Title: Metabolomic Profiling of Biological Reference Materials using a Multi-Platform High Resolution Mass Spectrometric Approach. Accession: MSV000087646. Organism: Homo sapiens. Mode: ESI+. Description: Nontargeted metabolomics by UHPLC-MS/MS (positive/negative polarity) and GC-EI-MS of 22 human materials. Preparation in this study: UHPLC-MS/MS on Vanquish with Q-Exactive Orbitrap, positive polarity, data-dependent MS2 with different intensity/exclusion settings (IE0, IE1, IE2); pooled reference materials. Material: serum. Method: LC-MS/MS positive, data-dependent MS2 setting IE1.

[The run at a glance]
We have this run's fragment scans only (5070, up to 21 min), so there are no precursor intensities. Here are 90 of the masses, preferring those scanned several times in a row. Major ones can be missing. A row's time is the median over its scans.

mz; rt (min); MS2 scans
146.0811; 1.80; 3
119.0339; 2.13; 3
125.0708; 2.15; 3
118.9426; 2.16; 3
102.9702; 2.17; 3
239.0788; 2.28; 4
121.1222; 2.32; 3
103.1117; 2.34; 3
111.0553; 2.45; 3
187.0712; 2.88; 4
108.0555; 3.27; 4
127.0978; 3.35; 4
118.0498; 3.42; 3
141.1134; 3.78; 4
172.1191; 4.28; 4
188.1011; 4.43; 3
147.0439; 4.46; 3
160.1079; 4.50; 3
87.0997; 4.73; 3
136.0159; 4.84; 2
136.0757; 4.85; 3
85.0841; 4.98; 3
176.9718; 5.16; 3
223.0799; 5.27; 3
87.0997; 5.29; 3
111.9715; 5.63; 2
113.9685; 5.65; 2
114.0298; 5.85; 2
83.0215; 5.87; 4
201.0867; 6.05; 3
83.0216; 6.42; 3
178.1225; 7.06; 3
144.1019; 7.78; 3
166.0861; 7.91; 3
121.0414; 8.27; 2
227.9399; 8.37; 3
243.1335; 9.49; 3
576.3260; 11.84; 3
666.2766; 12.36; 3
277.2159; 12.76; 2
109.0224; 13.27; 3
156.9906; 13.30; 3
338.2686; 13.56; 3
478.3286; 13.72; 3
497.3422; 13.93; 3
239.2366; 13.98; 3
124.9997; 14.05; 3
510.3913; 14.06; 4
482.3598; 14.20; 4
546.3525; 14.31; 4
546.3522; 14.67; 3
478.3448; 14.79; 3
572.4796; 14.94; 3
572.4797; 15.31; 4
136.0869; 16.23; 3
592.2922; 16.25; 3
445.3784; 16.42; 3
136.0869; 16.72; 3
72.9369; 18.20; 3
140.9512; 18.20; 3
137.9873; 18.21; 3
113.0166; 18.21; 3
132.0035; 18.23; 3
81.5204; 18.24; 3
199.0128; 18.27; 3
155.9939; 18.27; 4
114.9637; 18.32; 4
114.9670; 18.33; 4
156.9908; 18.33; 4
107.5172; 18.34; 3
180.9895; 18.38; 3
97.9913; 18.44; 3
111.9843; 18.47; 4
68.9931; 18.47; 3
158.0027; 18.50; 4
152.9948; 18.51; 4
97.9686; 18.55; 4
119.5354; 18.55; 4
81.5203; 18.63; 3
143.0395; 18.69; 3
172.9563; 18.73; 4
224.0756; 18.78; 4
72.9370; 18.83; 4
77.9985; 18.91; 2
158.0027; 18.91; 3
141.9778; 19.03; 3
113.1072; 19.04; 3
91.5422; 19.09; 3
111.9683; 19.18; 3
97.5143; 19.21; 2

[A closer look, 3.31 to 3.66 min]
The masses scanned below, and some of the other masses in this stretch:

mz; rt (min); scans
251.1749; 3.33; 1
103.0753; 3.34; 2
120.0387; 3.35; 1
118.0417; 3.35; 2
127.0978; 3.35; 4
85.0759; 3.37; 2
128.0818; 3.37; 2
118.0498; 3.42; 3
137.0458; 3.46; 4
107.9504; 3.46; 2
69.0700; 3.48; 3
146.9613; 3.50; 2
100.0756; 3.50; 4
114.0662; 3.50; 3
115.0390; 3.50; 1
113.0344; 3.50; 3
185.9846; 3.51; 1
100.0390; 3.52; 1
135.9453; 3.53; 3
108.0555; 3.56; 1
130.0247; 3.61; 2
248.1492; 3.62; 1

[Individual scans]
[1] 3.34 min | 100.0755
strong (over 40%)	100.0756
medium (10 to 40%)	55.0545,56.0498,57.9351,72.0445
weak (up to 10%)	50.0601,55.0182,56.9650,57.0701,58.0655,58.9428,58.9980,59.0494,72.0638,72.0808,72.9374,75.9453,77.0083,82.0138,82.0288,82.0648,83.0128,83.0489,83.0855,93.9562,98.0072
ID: Composition C5H10NO+; not identified further.

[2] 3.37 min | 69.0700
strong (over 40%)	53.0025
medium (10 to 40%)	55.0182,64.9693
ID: Tentative composition C5H9+. This scan alone may not settle the call.

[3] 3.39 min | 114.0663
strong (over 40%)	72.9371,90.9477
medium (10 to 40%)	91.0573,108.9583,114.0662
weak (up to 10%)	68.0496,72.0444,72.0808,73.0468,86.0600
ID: Composition C4H8N3O+; not identified further. This scan alone may not settle the call. Some main peaks are unassigned, so the spectrum may be mixed.

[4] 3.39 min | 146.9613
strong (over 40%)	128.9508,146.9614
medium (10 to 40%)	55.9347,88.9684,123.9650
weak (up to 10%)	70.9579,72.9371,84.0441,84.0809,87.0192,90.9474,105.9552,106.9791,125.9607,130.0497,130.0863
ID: Reads as inorganic or metal-containing ion.

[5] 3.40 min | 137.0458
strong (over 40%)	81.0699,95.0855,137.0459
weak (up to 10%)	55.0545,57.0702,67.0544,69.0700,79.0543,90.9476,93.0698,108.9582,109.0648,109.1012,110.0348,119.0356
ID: C5H5N4O+; most likely C5H4N4O as [M+H]+. No structure assigned.

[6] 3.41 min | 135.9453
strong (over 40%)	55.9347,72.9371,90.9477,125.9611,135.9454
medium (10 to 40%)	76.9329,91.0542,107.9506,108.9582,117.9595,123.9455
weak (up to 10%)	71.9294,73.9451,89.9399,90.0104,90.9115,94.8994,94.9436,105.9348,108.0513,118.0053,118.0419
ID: Reads as inorganic or metal-containing ion.

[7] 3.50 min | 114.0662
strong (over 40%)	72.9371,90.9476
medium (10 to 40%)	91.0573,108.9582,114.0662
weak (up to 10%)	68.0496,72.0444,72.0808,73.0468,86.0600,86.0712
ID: Composition C4H8N3O+; not identified further. This scan alone may not settle the call. Some main peaks are unassigned, so the spectrum may be mixed.

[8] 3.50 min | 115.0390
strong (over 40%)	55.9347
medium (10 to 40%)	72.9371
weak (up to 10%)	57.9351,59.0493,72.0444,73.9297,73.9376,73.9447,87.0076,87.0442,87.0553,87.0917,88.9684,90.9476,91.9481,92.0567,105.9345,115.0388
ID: Composition C5H7O3+; not identified further. This scan alone may not settle the call. Some main peaks are unassigned, so the spectrum may be mixed.

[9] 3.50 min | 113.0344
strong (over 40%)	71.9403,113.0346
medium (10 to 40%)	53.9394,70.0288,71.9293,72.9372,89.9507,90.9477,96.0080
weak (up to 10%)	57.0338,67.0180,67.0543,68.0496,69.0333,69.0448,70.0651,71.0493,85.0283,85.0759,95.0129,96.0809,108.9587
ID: C4H5N2O2+; most likely C4H4N2O2 as [M+H]+. No structure assigned.

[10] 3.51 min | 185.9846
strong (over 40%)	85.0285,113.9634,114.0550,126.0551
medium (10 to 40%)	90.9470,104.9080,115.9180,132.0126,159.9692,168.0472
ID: Likely iron adduct ion: FeC5H8NO3+. This scan alone may not settle the call.

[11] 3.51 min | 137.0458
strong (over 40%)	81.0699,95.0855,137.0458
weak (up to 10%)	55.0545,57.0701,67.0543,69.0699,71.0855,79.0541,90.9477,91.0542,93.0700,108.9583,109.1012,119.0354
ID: C5H5N4O+; most likely C5H4N4O as [M+H]+. No structure assigned. Some main peaks are unassigned, so the spectrum may be mixed.

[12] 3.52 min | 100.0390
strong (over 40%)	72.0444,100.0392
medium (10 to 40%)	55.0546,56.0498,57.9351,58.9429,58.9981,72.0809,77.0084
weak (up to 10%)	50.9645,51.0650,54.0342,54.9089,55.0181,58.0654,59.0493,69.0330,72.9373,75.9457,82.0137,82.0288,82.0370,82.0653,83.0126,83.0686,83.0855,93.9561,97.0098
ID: Composition C4H6NO2+; not identified further.
Structure candidates for C4H5NO2 [M+H]+, most likely first:
- Succinimide, O=C1CCC(=O)N1: 11%
- none of these: 89%
Fragment ions:
- 55.0181 C3H3O+ loss of CH3NO
- 56.0498 C3H6N+ loss of CO2
- 72.0444 C3H6NO+ loss of CO
- 82.0288 C4H4NO+ loss of H2O
- 83.0126 C4H3O2+ loss of NH3
- 100.0392 C4H6NO2+ (precursor)

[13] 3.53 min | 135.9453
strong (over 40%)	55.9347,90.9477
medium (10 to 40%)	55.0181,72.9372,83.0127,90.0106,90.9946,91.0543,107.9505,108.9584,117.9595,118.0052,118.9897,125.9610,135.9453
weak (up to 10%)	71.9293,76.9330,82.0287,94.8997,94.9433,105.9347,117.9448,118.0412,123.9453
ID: Reads as inorganic or metal-containing ion.

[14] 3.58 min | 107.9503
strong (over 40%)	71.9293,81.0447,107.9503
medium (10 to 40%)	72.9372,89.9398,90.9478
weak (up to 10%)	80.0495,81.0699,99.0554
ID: Reads as inorganic or metal-containing ion.

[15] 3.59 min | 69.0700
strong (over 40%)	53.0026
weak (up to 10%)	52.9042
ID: Tentative composition C5H9+. This scan alone may not settle the call.

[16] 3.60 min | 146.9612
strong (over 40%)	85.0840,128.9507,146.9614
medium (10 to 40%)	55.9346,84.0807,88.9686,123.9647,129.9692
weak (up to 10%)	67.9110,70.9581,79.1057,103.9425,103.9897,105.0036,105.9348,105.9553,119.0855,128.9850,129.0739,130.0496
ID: Reads as inorganic or metal-containing ion.

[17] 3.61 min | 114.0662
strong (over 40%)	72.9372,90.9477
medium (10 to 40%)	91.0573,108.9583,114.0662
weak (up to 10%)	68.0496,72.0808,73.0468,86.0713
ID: Composition C4H8N3O+; not identified further. This scan alone may not settle the call. Some main peaks are unassigned, so the spectrum may be mixed.

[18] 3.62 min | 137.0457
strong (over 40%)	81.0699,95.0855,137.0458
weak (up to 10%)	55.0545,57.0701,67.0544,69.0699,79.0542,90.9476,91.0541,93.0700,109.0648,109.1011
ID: C5H5N4O+; most likely C5H4N4O as [M+H]+. No structure assigned. Some main peaks are unassigned, so the spectrum may be mixed.

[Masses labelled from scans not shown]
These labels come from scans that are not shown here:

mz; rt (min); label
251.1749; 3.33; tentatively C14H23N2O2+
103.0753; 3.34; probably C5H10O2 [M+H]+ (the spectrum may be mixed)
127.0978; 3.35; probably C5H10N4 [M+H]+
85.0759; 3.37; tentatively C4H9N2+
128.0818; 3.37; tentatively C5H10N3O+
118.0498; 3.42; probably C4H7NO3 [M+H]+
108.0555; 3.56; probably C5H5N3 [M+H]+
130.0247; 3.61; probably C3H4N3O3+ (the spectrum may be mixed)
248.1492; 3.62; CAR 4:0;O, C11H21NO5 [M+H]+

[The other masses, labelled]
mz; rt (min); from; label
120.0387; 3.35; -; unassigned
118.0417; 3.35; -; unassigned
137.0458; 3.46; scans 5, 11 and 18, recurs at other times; probably C5H4N4O [M+H]+ (perhaps background, or a peak's tail)
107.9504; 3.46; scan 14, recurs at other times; probably an inorganic or metal-containing ion (perhaps background, or a peak's tail)
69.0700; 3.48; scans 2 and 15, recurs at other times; tentatively C5H9+ (perhaps background, or a peak's tail)
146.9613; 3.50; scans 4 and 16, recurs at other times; probably an inorganic or metal-containing ion (perhaps background, or a peak's tail)
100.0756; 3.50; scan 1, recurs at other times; probably C5H10NO+ (perhaps background, or a peak's tail)
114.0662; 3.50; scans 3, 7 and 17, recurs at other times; probably C4H8N3O+ (the spectrum may be mixed) (perhaps background, or a peak's tail)
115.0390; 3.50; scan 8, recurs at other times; probably C5H7O3+ (the spectrum may be mixed) (perhaps background, or a peak's tail)
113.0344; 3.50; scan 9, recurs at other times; probably C4H4N2O2 [M+H]+ (perhaps background, or a peak's tail)
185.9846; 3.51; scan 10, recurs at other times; probably an iron adduct ion (perhaps background, or a peak's tail)
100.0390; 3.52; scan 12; C4H6NO2+
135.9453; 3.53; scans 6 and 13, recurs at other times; probably an inorganic or metal-containing ion (perhaps background, or a peak's tail)